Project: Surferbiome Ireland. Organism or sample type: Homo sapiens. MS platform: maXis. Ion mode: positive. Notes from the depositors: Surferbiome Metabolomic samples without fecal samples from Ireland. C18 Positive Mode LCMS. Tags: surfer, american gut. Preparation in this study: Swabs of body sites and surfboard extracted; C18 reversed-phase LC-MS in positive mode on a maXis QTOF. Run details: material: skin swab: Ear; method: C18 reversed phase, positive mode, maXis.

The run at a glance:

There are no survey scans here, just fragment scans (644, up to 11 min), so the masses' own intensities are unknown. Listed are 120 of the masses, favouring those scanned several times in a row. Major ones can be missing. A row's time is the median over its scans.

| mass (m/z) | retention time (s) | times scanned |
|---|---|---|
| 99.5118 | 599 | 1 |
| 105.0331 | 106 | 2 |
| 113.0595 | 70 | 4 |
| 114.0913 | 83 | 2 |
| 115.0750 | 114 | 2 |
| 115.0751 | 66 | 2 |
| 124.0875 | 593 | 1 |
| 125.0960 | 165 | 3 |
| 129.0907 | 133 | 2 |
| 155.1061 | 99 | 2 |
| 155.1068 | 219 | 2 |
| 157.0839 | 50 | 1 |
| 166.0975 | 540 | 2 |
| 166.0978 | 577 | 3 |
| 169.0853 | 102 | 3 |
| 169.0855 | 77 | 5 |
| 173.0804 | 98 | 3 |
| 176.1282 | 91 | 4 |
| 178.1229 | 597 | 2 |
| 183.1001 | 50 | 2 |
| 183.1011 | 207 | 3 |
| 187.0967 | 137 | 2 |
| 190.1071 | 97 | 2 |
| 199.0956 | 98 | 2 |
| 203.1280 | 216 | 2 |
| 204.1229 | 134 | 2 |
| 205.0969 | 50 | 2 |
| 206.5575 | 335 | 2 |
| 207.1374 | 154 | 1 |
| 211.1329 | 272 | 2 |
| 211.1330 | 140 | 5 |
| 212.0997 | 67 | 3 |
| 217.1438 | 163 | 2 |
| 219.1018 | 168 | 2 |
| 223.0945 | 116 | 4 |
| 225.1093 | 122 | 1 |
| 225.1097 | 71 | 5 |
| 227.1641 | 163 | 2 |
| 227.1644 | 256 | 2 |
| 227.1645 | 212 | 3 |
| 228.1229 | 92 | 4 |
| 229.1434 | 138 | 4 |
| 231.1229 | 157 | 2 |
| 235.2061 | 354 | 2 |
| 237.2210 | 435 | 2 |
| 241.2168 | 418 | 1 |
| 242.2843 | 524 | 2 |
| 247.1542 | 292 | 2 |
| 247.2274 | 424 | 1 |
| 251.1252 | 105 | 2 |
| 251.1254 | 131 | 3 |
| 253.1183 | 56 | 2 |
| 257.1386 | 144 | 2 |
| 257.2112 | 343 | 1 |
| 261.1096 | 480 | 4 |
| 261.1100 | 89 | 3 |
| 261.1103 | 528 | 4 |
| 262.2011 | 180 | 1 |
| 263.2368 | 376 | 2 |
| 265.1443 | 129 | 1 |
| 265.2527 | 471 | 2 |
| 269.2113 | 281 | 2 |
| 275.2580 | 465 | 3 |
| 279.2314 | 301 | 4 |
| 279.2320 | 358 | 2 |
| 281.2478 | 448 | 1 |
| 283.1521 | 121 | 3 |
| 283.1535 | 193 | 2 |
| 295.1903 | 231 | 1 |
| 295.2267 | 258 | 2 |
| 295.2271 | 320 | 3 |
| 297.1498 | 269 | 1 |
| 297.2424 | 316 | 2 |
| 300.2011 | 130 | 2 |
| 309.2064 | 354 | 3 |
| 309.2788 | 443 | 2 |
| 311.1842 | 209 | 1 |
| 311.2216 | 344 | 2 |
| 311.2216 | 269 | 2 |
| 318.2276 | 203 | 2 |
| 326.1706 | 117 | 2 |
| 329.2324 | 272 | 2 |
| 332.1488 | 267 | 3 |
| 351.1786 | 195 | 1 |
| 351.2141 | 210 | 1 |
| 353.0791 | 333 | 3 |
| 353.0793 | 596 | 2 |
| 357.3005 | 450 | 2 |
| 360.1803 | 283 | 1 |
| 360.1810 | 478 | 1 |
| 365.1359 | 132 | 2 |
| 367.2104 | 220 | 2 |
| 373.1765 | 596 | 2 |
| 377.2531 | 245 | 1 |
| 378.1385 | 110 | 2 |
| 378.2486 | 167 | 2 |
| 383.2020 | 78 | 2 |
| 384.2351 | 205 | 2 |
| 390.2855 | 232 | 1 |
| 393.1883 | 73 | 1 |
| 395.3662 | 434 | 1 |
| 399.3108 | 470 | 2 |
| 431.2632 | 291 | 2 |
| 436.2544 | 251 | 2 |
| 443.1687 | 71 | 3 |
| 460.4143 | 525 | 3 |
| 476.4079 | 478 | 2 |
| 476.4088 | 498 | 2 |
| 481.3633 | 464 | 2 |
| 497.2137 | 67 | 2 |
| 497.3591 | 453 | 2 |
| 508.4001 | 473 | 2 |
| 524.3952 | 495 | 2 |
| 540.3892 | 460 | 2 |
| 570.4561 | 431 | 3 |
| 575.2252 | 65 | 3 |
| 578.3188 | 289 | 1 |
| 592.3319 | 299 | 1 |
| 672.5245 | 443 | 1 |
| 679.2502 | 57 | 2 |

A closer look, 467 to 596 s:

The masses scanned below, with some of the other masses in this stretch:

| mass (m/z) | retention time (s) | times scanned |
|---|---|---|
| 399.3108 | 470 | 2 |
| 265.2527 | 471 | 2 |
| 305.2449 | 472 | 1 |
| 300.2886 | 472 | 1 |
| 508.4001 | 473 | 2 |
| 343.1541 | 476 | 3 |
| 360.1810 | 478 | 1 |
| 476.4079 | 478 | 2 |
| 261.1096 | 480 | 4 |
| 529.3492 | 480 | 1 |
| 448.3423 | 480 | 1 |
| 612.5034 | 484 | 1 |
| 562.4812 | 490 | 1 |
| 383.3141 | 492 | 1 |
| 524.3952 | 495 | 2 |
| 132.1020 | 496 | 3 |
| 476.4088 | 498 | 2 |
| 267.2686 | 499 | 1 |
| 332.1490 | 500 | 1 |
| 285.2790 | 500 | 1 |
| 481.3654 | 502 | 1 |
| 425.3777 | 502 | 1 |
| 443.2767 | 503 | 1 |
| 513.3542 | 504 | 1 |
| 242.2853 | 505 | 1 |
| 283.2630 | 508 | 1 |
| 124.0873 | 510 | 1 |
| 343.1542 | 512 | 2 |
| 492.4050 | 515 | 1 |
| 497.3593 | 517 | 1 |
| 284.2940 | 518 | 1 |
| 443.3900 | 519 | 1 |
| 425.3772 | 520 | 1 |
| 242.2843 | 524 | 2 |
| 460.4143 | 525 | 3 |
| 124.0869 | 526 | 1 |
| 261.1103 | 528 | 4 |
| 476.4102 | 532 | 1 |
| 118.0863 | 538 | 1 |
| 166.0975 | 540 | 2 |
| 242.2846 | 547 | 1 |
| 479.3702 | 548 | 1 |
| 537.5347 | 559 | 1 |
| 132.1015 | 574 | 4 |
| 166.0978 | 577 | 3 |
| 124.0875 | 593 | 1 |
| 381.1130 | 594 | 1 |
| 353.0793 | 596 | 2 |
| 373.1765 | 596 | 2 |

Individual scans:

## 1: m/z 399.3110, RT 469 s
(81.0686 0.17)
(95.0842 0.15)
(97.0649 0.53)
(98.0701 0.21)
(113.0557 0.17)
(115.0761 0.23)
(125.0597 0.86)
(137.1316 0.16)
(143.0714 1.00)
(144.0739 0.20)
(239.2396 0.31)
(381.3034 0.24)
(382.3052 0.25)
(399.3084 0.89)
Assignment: Best ion formula, uncertain: C23H43O5+. This scan alone may not settle the call.

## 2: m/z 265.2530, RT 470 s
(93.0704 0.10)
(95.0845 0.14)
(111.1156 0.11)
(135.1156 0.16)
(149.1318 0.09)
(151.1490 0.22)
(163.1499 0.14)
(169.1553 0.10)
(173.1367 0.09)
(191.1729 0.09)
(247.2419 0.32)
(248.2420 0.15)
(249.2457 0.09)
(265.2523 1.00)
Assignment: Ion formula C18H33O+; adduct and structure open.

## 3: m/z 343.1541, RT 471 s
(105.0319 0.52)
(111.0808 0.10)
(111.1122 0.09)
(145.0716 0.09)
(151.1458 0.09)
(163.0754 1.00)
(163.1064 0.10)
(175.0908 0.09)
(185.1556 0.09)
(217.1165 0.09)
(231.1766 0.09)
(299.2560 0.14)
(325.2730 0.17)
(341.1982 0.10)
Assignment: Likely Di(propylene glycol) dibenzoate, CC(COCC(C)OC(=O)c1ccccc1)OC(=O)c1ccccc1 or a close isomer (C20H22O5, [M+H]+).
Peak assignments: 111.0808 C7H11O+; 163.0754 C10H11O2+
Possible structures for C20H22O5 [M+H]+ (probability): 0.43 Di(propylene glycol) dibenzoate, CC(COCC(C)OC(=O)c1ccccc1)OC(=O)c1ccccc1; 0.19 2-(2-benzoyloxypropoxy)propyl benzoate, CC(COC(=O)c1ccccc1)OCC(C)OC(=O)c1ccccc1; 0.09 3-(3-benzoyloxypropoxy)propyl benzoate, O=C(OCCCOCCCOC(=O)c1ccccc1)c1ccccc1; 0.29 something else

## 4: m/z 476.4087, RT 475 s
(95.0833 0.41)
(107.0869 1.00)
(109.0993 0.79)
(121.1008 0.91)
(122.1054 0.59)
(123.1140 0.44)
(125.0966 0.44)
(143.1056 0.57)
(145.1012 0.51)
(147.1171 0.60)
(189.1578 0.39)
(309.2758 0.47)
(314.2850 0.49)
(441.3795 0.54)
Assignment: Best ion formula, uncertain: C30H54NO3+.

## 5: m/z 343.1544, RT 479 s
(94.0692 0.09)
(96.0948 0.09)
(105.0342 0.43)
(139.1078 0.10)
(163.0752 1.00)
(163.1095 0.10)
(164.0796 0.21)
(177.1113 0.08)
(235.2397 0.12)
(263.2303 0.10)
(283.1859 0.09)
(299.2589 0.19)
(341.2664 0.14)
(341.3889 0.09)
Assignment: Tentatively Di(propylene glycol) dibenzoate, CC(COCC(C)OC(=O)c1ccccc1)OC(=O)c1ccccc1 (C20H22O5, [M+H]+). Likely class: Benzene and substituted derivatives.
Peak assignments: 105.0342 C7H5O+; 163.0752 C10H11O2+
Possible structures for C20H22O5 [M+H]+ (probability): 0.54 Di(propylene glycol) dibenzoate, CC(COCC(C)OC(=O)c1ccccc1)OC(=O)c1ccccc1; 0.08 2-(2-benzoyloxypropoxy)propyl benzoate, CC(COC(=O)c1ccccc1)OCC(C)OC(=O)c1ccccc1; 0.07 3-(3-benzoyloxypropoxy)propyl benzoate, O=C(OCCCOCCCOC(=O)c1ccccc1)c1ccccc1; 0.31 something else

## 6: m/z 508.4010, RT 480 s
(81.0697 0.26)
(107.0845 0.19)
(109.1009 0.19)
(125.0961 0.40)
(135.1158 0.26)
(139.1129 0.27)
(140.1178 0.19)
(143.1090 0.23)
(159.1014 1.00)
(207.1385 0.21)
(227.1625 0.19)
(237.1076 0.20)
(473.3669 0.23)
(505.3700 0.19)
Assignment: Best ion formula, uncertain: C30H54NO5+.

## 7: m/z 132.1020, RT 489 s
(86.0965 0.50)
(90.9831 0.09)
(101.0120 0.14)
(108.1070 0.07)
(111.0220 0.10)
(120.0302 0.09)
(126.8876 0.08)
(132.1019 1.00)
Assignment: C6H14NO2+; most likely C6H13NO2 as [M+H]+. No structure assigned.

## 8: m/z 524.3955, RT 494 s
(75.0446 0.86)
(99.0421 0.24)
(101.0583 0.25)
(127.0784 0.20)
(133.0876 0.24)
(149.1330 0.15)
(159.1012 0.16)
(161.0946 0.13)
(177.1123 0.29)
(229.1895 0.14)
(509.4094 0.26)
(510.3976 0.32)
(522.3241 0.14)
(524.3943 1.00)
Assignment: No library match. No confident formula. Fragments with one fitting formula: 149.1330 C11H17+, 75.0446 C3H7O2+.

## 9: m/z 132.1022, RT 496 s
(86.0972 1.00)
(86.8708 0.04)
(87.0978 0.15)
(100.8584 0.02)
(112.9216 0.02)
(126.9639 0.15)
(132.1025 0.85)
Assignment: C6H14NO2+; most likely C6H13NO2 as [M+H]+. No structure assigned. Likely class: Carboxylic acids and derivatives.
Peak assignments: 86.0972 C5H12N+ loss of CH2O2; 132.1025 precursor
Possible structures for C6H13NO2 [M+H]+ (probability): 0.26 Leucine, CC(C)CC(N)C(=O)O; 0.74 something else

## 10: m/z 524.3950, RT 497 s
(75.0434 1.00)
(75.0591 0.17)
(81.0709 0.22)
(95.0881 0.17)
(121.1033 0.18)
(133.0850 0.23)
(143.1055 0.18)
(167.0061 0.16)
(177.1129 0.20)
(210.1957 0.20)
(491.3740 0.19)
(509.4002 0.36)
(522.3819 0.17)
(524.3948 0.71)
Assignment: Best ion formula, uncertain: C30H54NO6+.

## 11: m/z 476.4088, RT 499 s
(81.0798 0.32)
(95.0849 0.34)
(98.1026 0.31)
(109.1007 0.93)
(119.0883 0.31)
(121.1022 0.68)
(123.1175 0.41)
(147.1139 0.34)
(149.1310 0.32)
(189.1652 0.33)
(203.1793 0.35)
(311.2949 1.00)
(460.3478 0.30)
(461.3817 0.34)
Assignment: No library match. No confident formula. Fragments with one fitting formula: 123.1175 C9H15+, 109.1007 C8H13+, 95.0849 C7H11+.

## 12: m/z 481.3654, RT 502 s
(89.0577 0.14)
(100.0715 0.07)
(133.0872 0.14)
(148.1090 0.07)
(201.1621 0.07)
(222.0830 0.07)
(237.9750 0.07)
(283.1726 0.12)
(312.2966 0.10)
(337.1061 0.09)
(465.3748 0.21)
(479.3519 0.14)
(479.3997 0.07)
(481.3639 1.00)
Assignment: Best ion formula, uncertain: C27H49N2O5+. This spectrum alone may not be enough to confirm it.

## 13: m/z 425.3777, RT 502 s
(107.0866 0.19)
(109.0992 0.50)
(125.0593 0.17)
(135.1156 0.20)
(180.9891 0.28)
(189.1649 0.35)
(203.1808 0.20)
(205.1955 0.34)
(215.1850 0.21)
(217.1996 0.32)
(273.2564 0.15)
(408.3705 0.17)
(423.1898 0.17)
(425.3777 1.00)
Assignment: Ion formula C30H49O+; adduct and structure open. Much of the strong signal is not assigned to this ion.

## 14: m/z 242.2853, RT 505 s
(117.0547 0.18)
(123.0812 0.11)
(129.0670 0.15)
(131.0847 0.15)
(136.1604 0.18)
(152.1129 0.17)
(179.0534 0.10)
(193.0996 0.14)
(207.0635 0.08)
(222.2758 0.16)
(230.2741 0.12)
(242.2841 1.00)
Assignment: Best ion formula, uncertain: C16H36N+. This scan alone may not settle the call.

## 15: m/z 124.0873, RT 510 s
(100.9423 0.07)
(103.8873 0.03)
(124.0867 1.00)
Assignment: Best ion formula, uncertain: C6H10N3+. This scan alone may not settle the call.

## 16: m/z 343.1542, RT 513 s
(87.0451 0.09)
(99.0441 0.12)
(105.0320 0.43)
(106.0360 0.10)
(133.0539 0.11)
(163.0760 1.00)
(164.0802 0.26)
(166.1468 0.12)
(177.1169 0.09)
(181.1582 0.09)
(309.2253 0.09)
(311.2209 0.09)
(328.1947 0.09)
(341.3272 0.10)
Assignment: Likely Di(propylene glycol) dibenzoate, CC(COCC(C)OC(=O)c1ccccc1)OC(=O)c1ccccc1 or a close isomer (C20H22O5, [M+H]+). Likely class: Benzene and substituted derivatives.
Peak assignments: 99.0441 C5H7O2+; 163.0760 C10H11O2+
Possible structures for C20H22O5 [M+H]+ (probability): 0.50 Di(propylene glycol) dibenzoate, CC(COCC(C)OC(=O)c1ccccc1)OC(=O)c1ccccc1; 0.08 2-(2-benzoyloxypropoxy)propyl benzoate, CC(COC(=O)c1ccccc1)OCC(C)OC(=O)c1ccccc1; 0.08 3-(3-benzoyloxypropoxy)propyl benzoate, O=C(OCCCOCCCOC(=O)c1ccccc1)c1ccccc1; 0.34 something else

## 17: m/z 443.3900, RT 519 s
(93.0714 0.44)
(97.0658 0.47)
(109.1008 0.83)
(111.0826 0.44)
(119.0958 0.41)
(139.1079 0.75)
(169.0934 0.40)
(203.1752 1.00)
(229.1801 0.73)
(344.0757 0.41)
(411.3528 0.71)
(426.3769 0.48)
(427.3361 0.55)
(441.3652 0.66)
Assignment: Best ion formula, uncertain: C30H51O2+. Much of the strong signal is not assigned to this ion.

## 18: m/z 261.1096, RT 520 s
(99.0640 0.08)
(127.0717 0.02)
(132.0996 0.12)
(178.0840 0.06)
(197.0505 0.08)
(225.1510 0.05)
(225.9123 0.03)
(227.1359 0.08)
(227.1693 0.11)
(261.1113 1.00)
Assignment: Best ion formula, uncertain: C13H18NaO4+. This ion alone may not settle the call.

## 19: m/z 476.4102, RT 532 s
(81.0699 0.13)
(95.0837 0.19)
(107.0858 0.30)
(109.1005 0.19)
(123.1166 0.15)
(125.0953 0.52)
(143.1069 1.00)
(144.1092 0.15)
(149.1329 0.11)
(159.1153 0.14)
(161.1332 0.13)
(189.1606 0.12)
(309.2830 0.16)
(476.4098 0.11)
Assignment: Best ion formula, uncertain: C30H54NO3+.
Peak assignments: 81.0699 C6H9+; 107.0858 C8H11+; 109.1005 C8H13+; 123.1166 C9H15+; 125.0953 C8H13O+; 143.1069 C8H15O2+; 149.1329 C11H17+; 161.1332 C12H17+; 476.4098 precursor
Possible structures (probability): 0.13 CC(C)(O)C1CCC(C)(C2CCC3(C)C2C(O)CC2C4(C)CCC(N)C(C)(C)C4CCC23C)O1 as [M+H]+; 0.05 CC(C)(O)C1CCC(C)(C2CCC3(C)C2C(N)CC2C4(C)CCC(O)C(C)(C)C4CCC23C)O1 as [M+H]+; 0.03 ocotillone, CC(C)(O)C1CCC(C)(C2CCC3(C)C2CCC2C4(C)CCC(=O)C(C)(C)C4CCC23C)O1 as [M+NH4]+; 0.79 something else

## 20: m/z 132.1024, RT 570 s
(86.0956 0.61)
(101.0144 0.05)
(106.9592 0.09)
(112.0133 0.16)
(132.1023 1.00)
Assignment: C6H14NO2+; most likely C6H13NO2 as [M+H]+. No structure assigned. Likely class: Carboxylic acids and derivatives.
Peak assignments: 86.0956 C5H12N+ loss of CH2O2; 132.1023 precursor
Possible structures for C6H13NO2 [M+H]+ (probability): 0.26 Isoleucine, CCC(C)C(N)C(=O)O; 0.05 Leucine, CC(C)CC(N)C(=O)O; 0.69 something else

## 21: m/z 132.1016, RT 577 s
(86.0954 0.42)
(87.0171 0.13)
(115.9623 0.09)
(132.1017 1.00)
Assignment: C6H14NO2+; most likely C6H13NO2 as [M+H]+. No structure assigned. Likely class: Carboxylic acids and derivatives.
Peak assignments: 86.0954 C5H12N+ loss of CH2O2; 132.1017 precursor
Possible structures for C6H13NO2 [M+H]+ (probability): 0.26 Isoleucine, CCC(C)C(N)C(=O)O; 0.04 Leucine, CC(C)CC(N)C(=O)O; 0.70 something else

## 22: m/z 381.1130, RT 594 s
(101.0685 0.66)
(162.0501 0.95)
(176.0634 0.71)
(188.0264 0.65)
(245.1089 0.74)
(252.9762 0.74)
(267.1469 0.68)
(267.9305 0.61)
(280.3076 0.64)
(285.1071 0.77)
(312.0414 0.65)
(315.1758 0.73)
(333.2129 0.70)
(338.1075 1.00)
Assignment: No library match. No confident formula. Neutral losses: HNCO to 338.1075.

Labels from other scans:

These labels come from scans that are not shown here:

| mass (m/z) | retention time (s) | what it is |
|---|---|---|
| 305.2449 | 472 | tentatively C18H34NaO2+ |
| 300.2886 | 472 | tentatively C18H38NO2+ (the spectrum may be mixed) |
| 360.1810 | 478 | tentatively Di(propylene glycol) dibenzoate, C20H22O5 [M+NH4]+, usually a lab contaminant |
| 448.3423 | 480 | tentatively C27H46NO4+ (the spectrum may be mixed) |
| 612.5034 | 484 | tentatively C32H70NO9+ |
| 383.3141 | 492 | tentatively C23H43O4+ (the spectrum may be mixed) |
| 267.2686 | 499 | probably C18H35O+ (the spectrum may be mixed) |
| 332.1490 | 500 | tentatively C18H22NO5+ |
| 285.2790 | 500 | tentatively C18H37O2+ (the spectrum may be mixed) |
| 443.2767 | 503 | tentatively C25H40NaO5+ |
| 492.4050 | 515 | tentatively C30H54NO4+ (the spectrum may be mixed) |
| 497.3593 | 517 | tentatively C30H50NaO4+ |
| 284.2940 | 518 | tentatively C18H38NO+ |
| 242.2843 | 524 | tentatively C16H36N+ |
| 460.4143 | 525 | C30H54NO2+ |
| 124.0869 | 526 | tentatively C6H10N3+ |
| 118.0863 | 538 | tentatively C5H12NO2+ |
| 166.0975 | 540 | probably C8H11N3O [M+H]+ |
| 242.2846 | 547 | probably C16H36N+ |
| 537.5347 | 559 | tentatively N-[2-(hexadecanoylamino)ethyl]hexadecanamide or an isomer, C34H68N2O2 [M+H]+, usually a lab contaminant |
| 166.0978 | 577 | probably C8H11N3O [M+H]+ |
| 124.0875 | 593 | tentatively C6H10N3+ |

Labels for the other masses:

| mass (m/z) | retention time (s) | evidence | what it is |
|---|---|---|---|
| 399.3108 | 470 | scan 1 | tentatively C23H43O5+ |
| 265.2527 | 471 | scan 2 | probably C18H33O+ |
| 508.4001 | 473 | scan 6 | tentatively C30H54NO5+ |
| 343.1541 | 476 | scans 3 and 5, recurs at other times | likely Di(propylene glycol) dibenzoate or an isomer, C20H22O5 [M+H]+, usually a lab contaminant (perhaps background, or a peak's tail) |
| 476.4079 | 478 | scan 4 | tentatively C30H54NO3+ |
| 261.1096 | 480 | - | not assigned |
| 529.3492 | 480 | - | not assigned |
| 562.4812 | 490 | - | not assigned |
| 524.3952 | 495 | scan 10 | tentatively C30H54NO6+ |
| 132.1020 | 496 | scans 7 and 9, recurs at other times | probably C6H13NO2 [M+H]+ (perhaps background, or a peak's tail) |
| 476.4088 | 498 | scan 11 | not assigned |
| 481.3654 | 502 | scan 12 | tentatively C27H49N2O5+ |
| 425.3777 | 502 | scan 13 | probably C30H49O+ (the spectrum may be mixed) |
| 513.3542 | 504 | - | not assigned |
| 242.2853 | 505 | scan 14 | tentatively C16H36N+ |
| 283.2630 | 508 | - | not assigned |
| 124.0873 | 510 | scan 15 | tentatively C6H10N3+ |
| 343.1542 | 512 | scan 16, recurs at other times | likely Di(propylene glycol) dibenzoate or an isomer, C20H22O5 [M+H]+, usually a lab contaminant (perhaps background, or a peak's tail) |
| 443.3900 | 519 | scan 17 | tentatively C30H51O2+ (the spectrum may be mixed) |
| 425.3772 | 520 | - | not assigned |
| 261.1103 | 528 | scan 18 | tentatively C13H18NaO4+ |
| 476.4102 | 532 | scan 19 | tentatively C30H54NO3+ |
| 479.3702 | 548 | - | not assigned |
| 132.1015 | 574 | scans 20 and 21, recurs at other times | probably C6H13NO2 [M+H]+ (perhaps background, or a peak's tail) |
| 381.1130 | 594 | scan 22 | not assigned |
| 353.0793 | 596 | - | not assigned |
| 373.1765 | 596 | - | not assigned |